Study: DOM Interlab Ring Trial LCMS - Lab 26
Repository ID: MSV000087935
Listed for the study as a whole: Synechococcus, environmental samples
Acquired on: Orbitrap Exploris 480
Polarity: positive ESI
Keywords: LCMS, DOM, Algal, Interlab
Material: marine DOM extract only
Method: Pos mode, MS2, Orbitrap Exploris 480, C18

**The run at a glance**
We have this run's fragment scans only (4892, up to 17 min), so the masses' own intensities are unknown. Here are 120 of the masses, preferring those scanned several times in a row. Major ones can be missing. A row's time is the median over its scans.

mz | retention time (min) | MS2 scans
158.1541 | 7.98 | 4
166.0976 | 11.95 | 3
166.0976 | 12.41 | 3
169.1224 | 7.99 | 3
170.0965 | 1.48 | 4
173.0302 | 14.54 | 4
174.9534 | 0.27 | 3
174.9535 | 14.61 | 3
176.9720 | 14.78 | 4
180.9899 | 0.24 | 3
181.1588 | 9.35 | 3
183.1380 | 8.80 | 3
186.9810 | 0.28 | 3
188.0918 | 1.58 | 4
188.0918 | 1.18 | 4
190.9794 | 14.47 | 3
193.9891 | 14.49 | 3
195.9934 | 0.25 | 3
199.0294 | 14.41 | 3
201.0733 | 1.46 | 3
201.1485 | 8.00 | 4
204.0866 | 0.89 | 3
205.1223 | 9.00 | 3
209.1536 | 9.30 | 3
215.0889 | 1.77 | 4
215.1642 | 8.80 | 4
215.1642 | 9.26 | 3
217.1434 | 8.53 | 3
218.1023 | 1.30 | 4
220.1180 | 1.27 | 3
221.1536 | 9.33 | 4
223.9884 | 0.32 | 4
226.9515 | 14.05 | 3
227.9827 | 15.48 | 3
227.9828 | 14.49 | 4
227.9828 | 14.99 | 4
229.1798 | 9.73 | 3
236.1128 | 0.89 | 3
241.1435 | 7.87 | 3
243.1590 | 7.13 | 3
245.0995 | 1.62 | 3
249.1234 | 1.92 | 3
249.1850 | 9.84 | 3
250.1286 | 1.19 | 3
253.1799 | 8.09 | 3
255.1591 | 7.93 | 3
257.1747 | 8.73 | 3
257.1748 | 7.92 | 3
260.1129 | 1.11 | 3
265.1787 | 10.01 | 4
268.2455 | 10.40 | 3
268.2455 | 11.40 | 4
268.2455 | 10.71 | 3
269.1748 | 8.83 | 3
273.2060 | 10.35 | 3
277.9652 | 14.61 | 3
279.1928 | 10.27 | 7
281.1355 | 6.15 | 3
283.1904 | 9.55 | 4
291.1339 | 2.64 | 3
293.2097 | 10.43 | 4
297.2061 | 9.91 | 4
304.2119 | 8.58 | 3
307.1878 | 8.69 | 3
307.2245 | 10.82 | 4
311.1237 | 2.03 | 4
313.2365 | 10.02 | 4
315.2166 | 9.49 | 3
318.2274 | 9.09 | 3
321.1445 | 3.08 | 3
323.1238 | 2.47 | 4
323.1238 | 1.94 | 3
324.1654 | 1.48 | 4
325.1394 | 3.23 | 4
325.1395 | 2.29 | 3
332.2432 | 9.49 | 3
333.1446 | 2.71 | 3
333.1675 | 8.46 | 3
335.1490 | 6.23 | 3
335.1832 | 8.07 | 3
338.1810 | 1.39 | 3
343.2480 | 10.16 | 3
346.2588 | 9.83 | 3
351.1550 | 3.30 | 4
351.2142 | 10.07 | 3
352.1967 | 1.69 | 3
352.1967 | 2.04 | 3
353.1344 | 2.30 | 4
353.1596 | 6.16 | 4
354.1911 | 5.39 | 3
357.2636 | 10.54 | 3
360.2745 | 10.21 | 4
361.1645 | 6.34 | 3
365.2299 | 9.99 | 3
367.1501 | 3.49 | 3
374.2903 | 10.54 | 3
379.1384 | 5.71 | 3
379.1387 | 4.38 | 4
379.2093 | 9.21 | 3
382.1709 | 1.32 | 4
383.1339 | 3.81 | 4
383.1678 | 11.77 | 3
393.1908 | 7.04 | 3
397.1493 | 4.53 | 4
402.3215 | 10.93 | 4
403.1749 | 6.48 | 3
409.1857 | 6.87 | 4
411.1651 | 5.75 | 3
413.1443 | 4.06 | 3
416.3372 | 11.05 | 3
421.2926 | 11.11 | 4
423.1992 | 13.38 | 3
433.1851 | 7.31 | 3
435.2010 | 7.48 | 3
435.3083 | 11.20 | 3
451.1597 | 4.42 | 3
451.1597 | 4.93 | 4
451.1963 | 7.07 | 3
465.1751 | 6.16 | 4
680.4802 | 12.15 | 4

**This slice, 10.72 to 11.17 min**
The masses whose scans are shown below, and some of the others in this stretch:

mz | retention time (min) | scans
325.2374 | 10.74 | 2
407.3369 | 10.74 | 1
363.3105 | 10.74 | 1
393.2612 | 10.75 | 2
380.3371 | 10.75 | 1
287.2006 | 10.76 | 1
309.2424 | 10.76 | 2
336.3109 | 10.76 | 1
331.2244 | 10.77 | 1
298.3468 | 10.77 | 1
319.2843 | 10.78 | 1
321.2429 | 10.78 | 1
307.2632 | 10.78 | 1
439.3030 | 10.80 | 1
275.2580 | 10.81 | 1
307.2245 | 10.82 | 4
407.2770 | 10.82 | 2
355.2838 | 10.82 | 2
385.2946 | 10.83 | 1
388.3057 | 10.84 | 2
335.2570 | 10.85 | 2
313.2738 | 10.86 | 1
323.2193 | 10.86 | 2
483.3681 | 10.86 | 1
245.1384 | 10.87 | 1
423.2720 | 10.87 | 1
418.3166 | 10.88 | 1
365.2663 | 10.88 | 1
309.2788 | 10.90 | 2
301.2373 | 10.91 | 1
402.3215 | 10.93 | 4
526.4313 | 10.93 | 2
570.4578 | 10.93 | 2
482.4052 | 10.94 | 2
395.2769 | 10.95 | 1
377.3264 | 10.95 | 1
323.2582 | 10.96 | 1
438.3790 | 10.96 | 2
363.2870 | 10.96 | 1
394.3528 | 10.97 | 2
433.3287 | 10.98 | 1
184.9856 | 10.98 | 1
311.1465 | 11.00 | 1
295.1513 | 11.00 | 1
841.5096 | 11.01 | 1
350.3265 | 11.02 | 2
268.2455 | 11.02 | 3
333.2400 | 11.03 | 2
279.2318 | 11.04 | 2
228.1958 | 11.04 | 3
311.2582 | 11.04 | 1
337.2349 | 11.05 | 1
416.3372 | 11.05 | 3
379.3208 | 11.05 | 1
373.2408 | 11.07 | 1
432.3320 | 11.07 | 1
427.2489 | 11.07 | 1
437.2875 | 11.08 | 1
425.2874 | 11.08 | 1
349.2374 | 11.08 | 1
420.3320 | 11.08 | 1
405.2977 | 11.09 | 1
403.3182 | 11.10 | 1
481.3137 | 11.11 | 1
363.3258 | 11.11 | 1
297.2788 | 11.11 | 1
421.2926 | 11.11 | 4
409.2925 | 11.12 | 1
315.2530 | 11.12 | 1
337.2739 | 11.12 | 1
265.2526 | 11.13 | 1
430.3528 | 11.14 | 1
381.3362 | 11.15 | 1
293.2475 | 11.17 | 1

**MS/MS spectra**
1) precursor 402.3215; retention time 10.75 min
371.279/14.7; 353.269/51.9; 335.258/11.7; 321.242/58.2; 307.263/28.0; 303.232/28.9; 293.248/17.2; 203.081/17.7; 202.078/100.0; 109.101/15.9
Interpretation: C22H44NO5+; most likely C22H40O5 as [M+NH4]+. No structure assigned.
Peak formulas, by exact mass: 371.279 C21H39O5+ (CH5N lost) | 353.269 C21H37O4+ | 335.258 C21H35O3+ | 321.242 C20H33O3+ | 307.263 C20H35O2+ | 303.232 C20H31O2+ | 293.248 C19H33O2+ | 109.101 C8H13+

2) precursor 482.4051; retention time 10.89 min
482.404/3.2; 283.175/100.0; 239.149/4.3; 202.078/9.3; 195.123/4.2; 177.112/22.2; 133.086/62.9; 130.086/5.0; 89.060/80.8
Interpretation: C25H56NO7+; most likely C25H52O7 as [M+NH4]+. No structure assigned. Likely class: Organooxygen compounds.
Candidates for C25H52O7 [M+NH4]+, with the chance of each: CCCCCCCCCCCCCOCCOCCOCCOCCOCCOCCO: 0.27 | CCCCCCCCCCCC(C)OCCOCCOCCOCCOCCOCCO (in silico): 0.08 | not listed: 0.65
Peak formulas, by exact mass: 482.404 C25H56NO7+ precursor | 283.175 C12H27O7+ (C13H29N lost) | 239.149 C10H23O6+ | 195.123 C8H19O5+

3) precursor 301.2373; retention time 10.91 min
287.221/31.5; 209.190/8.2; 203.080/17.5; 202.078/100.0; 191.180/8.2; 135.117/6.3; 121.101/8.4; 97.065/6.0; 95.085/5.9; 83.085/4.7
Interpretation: The ion is C17H33O4+. This ion alone may not settle the call. Much of the strong signal is not assigned to this ion.

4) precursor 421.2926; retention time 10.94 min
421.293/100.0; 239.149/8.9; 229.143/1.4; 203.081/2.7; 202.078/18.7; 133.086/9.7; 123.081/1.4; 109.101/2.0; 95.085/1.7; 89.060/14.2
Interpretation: The ion is C23H42NaO5+. This ion alone may not settle the call.

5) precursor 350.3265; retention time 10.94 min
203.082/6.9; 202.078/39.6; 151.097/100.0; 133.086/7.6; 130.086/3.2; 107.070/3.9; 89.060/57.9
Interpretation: [M+NH4]+ of C19H40O4; a weak lead is 2-[2-(2-tridecoxyethoxy)ethoxy]ethanol, CCCCCCCCCCCCCOCCOCCOCCO or something close to it.
Candidates for C19H40O4 [M+NH4]+, with the chance of each: 2-[2-(2-tridecoxyethoxy)ethoxy]ethanol, CCCCCCCCCCCCCOCCOCCOCCO: 0.38 | 2-[2-(2-tridecan-2-yloxyethoxy)ethoxy]ethanol, CCCCCCCCCCCC(C)OCCOCCOCCO: 0.05 | 2-[2-(2-tridecan-6-yloxyethoxy)ethoxy]ethanol, CCCCCCCC(CCCCC)OCCOCCOCCO: 0.04 | not listed: 0.53
Peak formulas, by exact mass: 151.097 C6H15O4+ (C13H29N lost)

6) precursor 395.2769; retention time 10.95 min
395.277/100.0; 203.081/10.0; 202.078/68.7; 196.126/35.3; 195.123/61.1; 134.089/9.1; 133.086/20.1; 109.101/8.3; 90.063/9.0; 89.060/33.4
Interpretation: The ion is C21H40NaO5+.

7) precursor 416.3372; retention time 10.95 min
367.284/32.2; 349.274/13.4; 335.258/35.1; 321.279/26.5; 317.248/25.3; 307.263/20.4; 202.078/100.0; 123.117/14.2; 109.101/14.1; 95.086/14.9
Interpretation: C23H46NO5+; most likely C23H42O5 as [M+NH4]+. No structure assigned.
Peak formulas, by exact mass: 367.284 C22H39O4+ | 349.274 C22H37O3+ | 335.258 C21H35O3+ | 321.279 C21H37O2+ | 317.248 C21H33O2+ | 307.263 C20H35O2+ | 123.117 C9H15+ | 109.101 C8H13+ | 95.086 C7H11+

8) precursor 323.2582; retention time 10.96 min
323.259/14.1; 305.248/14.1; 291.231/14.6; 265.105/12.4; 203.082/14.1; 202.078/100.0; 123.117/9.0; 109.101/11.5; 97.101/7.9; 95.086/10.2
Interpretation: C20H35O3+; most likely C20H34O3 as [M+H]+. No structure assigned.

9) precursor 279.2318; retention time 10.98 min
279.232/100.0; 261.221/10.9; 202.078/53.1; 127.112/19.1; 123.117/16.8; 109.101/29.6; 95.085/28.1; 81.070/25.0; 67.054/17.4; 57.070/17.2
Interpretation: The ion is C18H31O2+.
Peak formulas, by exact mass: 279.232 C18H31O2+ precursor | 261.221 C18H29O+ (H2O lost) | 127.112 C8H15O+ (C10H16O lost) | 123.117 C9H15+ (C9H16O2 lost) | 109.101 C8H13+ (C10H18O2 lost) | 95.085 C7H11+ (C11H20O2 lost) | 81.070 C6H9+ (C12H22O2 lost) | 67.054 C5H7+ | 57.070 C4H9+

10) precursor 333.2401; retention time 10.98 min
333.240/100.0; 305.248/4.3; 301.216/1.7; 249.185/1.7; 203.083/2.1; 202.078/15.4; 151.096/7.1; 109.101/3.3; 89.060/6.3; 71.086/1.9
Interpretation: The ion is C19H34NaO3+. This ion alone may not settle the call.

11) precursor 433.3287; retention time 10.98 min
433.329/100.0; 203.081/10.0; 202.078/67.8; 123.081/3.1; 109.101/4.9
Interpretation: Low-mass fragments fit 109.101 C8H13+. Ranked ion formulas (unconfirmed): C25H46NaO4+ 0.15.

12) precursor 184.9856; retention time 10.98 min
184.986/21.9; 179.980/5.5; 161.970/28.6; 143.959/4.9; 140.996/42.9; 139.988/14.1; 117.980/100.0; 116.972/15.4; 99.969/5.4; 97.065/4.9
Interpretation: Reads as inorganic or metal-containing ion.

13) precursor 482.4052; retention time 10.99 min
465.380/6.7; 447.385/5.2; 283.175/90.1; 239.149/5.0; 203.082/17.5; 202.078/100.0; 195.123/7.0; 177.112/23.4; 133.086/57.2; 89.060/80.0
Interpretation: C25H56NO7+; most likely C25H52O7 as [M+NH4]+. No structure assigned. Likely class: Organooxygen compounds.
Candidates for C25H52O7 [M+NH4]+, with the chance of each: CCCCCCCCCCCCCOCCOCCOCCOCCOCCOCCO: 0.17 | CCCCCCCCCCCC(C)OCCOCCOCCOCCOCCOCCO (in silico): 0.06 | not listed: 0.77
Peak formulas, by exact mass: 283.175 C12H27O7+ (C13H29N lost) | 239.149 C10H23O6+ | 195.123 C8H19O5+

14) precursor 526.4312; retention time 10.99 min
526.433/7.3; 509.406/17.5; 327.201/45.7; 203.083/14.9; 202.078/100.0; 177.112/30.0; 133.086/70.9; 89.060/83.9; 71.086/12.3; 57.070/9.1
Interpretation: C27H60NO8+; most likely C27H56O8 as [M+NH4]+. No structure assigned.
Candidates for C27H56O8 [M+NH4]+, with the chance of each: CCCCCCCCCCCC(C)OCCOCCOCCOCCOCCOCCOCCO (in silico): 0.08 | CCCCCCCCCCCCCOCCOCCOCCOCCOCCOCCOCCO: 0.05 | not listed: 0.87
Peak formulas, by exact mass: 526.433 C27H60NO8+ precursor | 509.406 C27H57O8+ (NH3 lost) | 327.201 C14H31O8+ (C13H29N lost) | 71.086 C5H11+ | 57.070 C4H9+

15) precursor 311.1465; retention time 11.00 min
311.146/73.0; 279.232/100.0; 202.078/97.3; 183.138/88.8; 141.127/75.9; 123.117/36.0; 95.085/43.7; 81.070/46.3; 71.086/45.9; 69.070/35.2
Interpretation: Ion formula probably C14H24NaO6+. This scan alone may not settle the call.
Peak formulas, by exact mass: 311.146 C14H24NaO6+ precursor | 183.138 C11H19O2+ (C3H5NaO4 lost) | 141.127 C9H17O+ (C5H7NaO5 lost) | 123.117 C9H15+ (C5H9NaO6 lost) | 95.085 C7H11+ | 81.070 C6H9+ | 71.086 C5H11+ | 69.070 C5H9+

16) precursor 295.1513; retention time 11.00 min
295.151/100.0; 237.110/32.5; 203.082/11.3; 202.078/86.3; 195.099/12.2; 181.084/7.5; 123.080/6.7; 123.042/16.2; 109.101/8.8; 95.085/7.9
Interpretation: Probably not a sample metabolite as such: magnesium adduct ion, MgC16H24O2Na+.

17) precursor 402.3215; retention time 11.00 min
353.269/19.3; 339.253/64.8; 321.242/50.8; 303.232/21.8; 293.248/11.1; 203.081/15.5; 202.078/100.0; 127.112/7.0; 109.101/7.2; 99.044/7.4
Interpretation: C22H44NO5+; most likely C22H40O5 as [M+NH4]+. No structure assigned.
Peak formulas, by exact mass: 353.269 C21H37O4+ | 339.253 C20H35O4+ | 321.242 C20H33O3+ | 303.232 C20H31O2+ | 293.248 C19H33O2+ | 127.112 C8H15O+ | 109.101 C8H13+ | 99.044 C5H7O2+

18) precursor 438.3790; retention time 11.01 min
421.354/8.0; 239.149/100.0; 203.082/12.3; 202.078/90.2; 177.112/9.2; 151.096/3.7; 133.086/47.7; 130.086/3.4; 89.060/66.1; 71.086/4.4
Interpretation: C23H52NO6+; most likely C23H48O6 as [M+NH4]+. No structure assigned. Likely class: Organooxygen compounds.
Candidates for C23H48O6 [M+NH4]+, with the chance of each: 2-[2-[2-[2-(2-tridecoxyethoxy)ethoxy]ethoxy]ethoxy]ethanol, CCCCCCCCCCCCCOCCOCCOCCOCCOCCO: 0.15 | CCCCCCCCCCCC(C)OCCOCCOCCOCCOCCO (in silico): 0.05 | not listed: 0.80
Peak formulas, by exact mass: 239.149 C10H23O6+ (C13H29N lost) | 71.086 C5H11+

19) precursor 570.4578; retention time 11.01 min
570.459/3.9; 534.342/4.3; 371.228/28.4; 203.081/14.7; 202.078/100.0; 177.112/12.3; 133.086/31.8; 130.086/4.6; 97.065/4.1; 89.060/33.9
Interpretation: C29H64NO9+; most likely C29H60O9 as [M+NH4]+. No structure assigned.

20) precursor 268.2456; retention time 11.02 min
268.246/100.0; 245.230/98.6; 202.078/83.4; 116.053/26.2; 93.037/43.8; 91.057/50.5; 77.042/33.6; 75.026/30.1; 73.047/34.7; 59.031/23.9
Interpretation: Unknown.

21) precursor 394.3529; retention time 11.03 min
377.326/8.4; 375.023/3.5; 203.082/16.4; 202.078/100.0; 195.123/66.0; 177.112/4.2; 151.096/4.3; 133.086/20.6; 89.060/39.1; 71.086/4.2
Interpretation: C21H48NO5+; most likely C21H44O5 as [M+NH4]+. No structure assigned.
Candidates for C21H44O5 [M+NH4]+, with the chance of each: 2-[2-[2-(2-tridecoxyethoxy)ethoxy]ethoxy]ethanol, CCCCCCCCCCCCCOCCOCCOCCOCCO: 0.18 | CCCCCCCCCCCC(C)OCCOCCOCCOCCO (in silico): 0.03 | not listed: 0.79
Peak formulas, by exact mass: 377.326 C21H45O5+ (NH3 lost) | 195.123 C8H19O5+ (C13H29N lost) | 151.096 C6H15O4+ | 71.086 C5H11+

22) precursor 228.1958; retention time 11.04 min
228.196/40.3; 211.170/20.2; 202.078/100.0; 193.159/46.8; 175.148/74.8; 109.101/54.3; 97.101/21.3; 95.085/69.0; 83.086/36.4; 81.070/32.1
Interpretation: The ion is C13H26NO2+.
Peak formulas, by exact mass: 228.196 C13H26NO2+ precursor | 211.170 C13H23O2+ (NH3 lost) | 193.159 C13H21O+ (H2O + NH3 lost) | 175.148 C13H19+ (2 H2O + NH3 lost) | 109.101 C8H13+ (C5H13NO2 lost) | 97.101 C7H13+ (C6H13NO2 lost) | 95.085 C7H11+ (C6H15NO2 lost) | 83.086 C6H11+ (C7H15NO2 lost) | 81.070 C6H9+ (C7H17NO2 lost)

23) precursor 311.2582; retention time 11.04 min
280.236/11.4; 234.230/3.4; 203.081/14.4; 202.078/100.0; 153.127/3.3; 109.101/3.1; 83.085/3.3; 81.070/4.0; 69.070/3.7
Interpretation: The ion is C19H35O3+. This scan alone may not settle the call. Much of the strong signal is not assigned to this ion.

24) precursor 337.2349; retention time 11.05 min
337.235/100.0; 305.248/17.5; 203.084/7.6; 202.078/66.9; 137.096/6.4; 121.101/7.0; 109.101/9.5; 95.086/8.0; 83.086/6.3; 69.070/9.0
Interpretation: The ion is C18H34NaO4+. This ion alone may not settle the call.

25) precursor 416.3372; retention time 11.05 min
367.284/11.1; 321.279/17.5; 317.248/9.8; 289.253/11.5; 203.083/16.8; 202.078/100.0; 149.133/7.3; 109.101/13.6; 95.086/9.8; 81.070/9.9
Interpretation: C23H46NO5+; most likely C23H42O5 as [M+NH4]+. No structure assigned.

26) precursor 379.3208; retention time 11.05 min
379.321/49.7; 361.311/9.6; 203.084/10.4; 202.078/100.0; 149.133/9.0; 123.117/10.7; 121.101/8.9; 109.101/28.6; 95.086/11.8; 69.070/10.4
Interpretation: The ion is C24H43O3+.

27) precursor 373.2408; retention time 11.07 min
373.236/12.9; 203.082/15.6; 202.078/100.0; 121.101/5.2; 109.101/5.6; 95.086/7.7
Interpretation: Low-mass fragments fit 121.101 C9H13+, 109.101 C8H13+, 95.086 C7H11+. Ranked ion formulas (unconfirmed): C20H37O4S+ 0.22.

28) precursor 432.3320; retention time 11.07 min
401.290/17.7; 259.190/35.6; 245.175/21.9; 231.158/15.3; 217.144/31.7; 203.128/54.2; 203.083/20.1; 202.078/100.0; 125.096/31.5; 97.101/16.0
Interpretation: C23H46NO6+; most likely C23H42O6 as [M+NH4]+. No structure assigned.
Peak formulas, by exact mass: 401.290 C22H41O6+ (CH5N lost) | 259.190 C14H27O4+ (C9H19NO2 lost) | 245.175 C13H25O4+ (C10H21NO2 lost) | 231.158 C12H23O4+ | 217.144 C11H21O4+ | 203.128 C10H19O4+ | 125.096 C8H13O+ | 97.101 C7H13+

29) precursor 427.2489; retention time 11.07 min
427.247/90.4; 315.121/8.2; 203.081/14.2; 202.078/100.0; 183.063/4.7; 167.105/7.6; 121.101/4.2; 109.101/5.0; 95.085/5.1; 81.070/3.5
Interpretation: Low-mass fragments fit 109.101 C8H13+, 95.085 C7H11+.

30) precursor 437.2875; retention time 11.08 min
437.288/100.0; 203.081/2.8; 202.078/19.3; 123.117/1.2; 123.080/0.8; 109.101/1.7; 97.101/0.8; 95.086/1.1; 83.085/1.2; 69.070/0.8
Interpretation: Comes out with scan 28, and the two masses fit one molecule, C23H42O6, as [M+NH4]+ there and [M+Na]+ here. So this ion is probably C23H42NaO6+.

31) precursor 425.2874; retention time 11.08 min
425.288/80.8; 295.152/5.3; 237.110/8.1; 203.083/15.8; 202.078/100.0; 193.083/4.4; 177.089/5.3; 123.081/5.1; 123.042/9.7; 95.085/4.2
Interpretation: Low-mass fragments fit 123.081 C8H11O+. Ranked ion formulas (unconfirmed): C22H42NaO6+ 0.14.

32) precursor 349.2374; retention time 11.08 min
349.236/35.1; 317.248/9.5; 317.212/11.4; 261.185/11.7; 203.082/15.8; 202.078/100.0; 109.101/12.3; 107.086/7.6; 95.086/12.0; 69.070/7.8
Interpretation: Neutral losses: CH4O to 317.212. Low-mass fragments fit 109.101 C8H13+, 107.086 C8H11+, 95.086 C7H11+, 69.070 C5H9+.

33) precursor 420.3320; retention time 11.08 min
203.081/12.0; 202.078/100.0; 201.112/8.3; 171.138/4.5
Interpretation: Ion formula probably C22H46NO6+. This ion alone may not settle the call.

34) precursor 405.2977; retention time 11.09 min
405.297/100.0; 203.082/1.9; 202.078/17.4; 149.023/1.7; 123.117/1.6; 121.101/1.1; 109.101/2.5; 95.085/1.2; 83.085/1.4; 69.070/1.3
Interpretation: Ion formula probably C23H42NaO4+. This ion alone may not settle the call.

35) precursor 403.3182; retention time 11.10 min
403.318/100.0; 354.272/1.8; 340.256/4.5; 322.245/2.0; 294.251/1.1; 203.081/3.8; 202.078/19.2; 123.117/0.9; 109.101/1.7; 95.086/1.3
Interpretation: The ion is C24H44NaO3+. This ion alone may not settle the call.

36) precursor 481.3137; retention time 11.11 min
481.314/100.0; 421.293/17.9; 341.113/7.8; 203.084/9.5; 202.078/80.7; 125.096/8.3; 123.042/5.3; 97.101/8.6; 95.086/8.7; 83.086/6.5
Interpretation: Neutral losses: C2H4O2 to 421.293. Low-mass fragments fit 125.096 C8H13O+, 97.101 C7H13+, 95.086 C7H11+, 83.086 C6H11+. Ranked ion formulas (unconfirmed): C25H46NaO7+ 0.23.

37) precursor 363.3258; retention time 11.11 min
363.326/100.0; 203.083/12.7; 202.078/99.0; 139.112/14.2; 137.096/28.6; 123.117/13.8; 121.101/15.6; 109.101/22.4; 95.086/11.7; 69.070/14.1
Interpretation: Ion formula probably C24H43O2+.
Peak formulas, by exact mass: 363.326 C24H43O2+ precursor | 139.112 C9H15O+ | 137.096 C9H13O+ | 123.117 C9H15+ | 121.101 C9H13+ | 109.101 C8H13+ | 95.086 C7H11+ | 69.070 C5H9+

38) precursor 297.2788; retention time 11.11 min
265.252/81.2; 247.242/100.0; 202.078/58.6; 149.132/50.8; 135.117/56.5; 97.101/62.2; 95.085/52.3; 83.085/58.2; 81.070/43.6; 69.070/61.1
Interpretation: Tentatively the lipid FA 18:1 methyl ester (C19H36O2, [M+H]+).
Peak formulas, by exact mass: 265.252 C18H33O+ (CH4O lost) | 247.242 C18H31+ | 149.132 C11H17+ | 135.117 C10H15+ | 97.101 C7H13+ | 95.085 C7H11+ | 83.085 C6H11+ | 81.070 C6H9+ | 69.070 C5H9+

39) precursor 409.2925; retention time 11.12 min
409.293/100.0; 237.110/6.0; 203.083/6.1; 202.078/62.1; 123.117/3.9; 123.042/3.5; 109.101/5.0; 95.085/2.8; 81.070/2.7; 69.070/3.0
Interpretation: Low-mass fragments fit 123.117 C9H15+, 109.101 C8H13+. Ranked ion formulas (unconfirmed): C22H42NaO5+ 0.09.

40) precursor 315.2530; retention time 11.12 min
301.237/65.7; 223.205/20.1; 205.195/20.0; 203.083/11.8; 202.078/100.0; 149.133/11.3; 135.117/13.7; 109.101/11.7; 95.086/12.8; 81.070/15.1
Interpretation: Ion formula probably C18H35O4+.
Peak formulas, by exact mass: 301.237 C17H33O4+ (CH2 lost) | 223.205 C15H27O+ (C3H8O3 lost) | 205.195 C15H25+ | 149.133 C11H17+ | 135.117 C10H15+ | 109.101 C8H13+ | 95.086 C7H11+ | 81.070 C6H9+

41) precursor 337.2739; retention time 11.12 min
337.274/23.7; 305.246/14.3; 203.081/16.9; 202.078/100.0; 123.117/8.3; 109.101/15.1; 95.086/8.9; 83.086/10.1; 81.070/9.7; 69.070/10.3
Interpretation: The ion is C21H37O3+.

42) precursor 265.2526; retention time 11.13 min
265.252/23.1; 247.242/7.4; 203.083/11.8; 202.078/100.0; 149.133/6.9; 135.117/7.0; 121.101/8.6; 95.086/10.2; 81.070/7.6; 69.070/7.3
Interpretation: C18H33O+; most likely C18H32O as [M+H]+. No structure assigned.

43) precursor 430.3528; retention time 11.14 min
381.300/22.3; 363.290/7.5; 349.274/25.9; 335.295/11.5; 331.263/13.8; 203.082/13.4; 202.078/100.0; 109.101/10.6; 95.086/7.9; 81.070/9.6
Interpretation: C24H48NO5+; most likely C24H44O5 as [M+NH4]+. No structure assigned.

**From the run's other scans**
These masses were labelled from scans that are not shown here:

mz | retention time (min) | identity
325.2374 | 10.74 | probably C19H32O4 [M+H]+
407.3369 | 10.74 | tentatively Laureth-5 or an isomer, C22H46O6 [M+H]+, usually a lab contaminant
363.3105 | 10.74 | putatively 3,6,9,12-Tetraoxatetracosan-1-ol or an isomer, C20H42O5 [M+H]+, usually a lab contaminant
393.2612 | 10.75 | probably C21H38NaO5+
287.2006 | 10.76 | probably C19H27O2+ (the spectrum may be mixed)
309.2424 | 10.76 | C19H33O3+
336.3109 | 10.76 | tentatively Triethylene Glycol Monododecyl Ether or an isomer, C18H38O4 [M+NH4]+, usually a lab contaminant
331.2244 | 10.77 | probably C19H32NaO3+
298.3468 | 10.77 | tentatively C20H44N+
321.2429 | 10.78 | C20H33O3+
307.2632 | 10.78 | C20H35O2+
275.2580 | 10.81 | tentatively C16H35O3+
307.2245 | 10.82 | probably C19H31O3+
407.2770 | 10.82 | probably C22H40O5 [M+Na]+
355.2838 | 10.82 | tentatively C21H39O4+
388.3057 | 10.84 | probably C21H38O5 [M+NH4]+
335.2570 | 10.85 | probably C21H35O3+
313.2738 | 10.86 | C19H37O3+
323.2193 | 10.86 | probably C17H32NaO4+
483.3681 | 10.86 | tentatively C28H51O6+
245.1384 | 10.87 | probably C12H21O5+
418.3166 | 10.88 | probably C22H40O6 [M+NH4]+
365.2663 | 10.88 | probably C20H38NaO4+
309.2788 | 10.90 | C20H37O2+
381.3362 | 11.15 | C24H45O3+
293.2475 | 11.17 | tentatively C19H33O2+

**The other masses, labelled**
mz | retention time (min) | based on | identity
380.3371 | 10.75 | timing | probably [M+NH4]+ of the molecule that gives 363.3105 (putatively 3,6,9,12-Tetraoxatetracosan-1-ol or an isomer), usually a lab contaminant
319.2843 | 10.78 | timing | probably [M+H]+ of the molecule that gives 336.3109 (tentatively Triethylene Glycol Monododecyl Ether or an isomer), usually a lab contaminant
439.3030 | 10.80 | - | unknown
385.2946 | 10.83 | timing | probably [M+H]+ of the molecule that gives 407.2770 (C22H40O5)
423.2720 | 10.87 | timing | probably [M+Na]+ of the molecule that gives 418.3166 (C22H40O6)
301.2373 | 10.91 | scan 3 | probably C17H33O4+ (the spectrum may be mixed)
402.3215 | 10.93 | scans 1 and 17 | probably C22H40O5 [M+NH4]+
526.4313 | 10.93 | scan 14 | probably C27H56O8 [M+NH4]+, in a PEG-type series, so probably a contaminant
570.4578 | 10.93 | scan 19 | probably C29H60O9 [M+NH4]+, in a PEG-type series, so probably a contaminant
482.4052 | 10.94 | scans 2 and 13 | probably C25H52O7 [M+NH4]+, in a PEG-type series, so probably a contaminant
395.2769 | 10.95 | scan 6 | probably C21H40NaO5+
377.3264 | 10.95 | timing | probably [M+H]+ of the molecule that gives 394.3528 (C21H44O5), in a PEG-type series, so probably a contaminant
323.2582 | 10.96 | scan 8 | probably C20H34O3 [M+H]+
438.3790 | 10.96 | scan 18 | probably C23H48O6 [M+NH4]+, in a PEG-type series, so probably a contaminant
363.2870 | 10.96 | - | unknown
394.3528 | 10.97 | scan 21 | probably C21H44O5 [M+NH4]+, in a PEG-type series, so probably a contaminant
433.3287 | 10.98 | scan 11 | unknown
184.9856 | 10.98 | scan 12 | probably an inorganic or metal-containing ion
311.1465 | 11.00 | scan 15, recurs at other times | tentatively C14H24NaO6+ (perhaps background, or a peak's tail)
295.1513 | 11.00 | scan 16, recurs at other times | probably a magnesium adduct ion (perhaps background, or a peak's tail)
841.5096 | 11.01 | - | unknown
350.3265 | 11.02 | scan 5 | tentatively 2-[2-(2-tridecoxyethoxy)ethoxy]ethanol or an isomer, C19H40O4 [M+NH4]+, usually a lab contaminant
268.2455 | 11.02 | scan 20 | unknown
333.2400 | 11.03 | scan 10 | probably C19H34NaO3+
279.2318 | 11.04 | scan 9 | C18H31O2+
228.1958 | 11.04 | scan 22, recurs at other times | C13H26NO2+ (perhaps background, or a peak's tail)
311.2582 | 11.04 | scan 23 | probably C19H35O3+ (the spectrum may be mixed)
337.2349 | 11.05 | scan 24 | probably C18H34NaO4+
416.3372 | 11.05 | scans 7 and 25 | probably C23H42O5 [M+NH4]+
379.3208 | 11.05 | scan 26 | probably C24H43O3+
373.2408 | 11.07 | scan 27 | unknown
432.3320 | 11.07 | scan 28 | probably C23H42O6 [M+NH4]+
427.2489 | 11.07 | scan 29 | unknown
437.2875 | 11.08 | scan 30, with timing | probably [M+Na]+ of the molecule that gives 432.3320 (C23H42O6)
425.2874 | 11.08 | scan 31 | unknown
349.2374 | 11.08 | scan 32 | unknown
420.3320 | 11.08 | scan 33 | tentatively C22H46NO6+
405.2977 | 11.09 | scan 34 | tentatively C23H42NaO4+
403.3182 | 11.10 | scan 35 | probably C24H44NaO3+
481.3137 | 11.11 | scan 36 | unknown
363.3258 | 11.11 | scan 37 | tentatively C24H43O2+
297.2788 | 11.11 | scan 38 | tentatively FA 18:1 methyl ester, C19H36O2 [M+H]+
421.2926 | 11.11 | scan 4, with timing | probably [M+Na]+ of the molecule that gives 416.3372 (C23H42O5)
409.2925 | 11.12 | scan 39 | unknown
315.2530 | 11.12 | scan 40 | tentatively C18H35O4+
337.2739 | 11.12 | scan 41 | probably C21H37O3+
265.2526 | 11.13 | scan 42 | probably C18H32O [M+H]+
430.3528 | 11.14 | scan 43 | probably C24H44O5 [M+NH4]+

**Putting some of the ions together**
- At 10.74 min, 2 masses probably come from one molecule, putatively 3,6,9,12-Tetraoxatetracosan-1-ol or an isomer (C20H42O5), usually a lab contaminant: 363.3105 [M+H]+ and 380.3371 [M+NH4]+.
- At 10.76 min, 2 masses probably come from one molecule, tentatively Triethylene Glycol Monododecyl Ether or an isomer (C18H38O4), usually a lab contaminant: 336.3109 [M+NH4]+ and 319.2843 [M+H]+.
- At 10.82 min, 2 masses probably come from one molecule, C22H40O5: 407.2770 [M+Na]+ and 385.2946 [M+H]+.
- At 10.88 min, 2 masses probably come from one molecule, C22H40O6: 418.3166 [M+NH4]+ and 423.2720 [M+Na]+.
- At 10.97 min, 2 masses probably come from one molecule, C21H44O5, in a PEG-type series, so probably a contaminant: 394.3528 [M+NH4]+ and 377.3264 [M+H]+.
- At 11.05 min, 2 masses probably come from one molecule, C23H42O5: 416.3372 [M+NH4]+ and 421.2926 [M+Na]+.
- At 11.07 min, 2 masses probably come from one molecule, C23H42O6: 432.3320 [M+NH4]+ and 437.2875 [M+Na]+.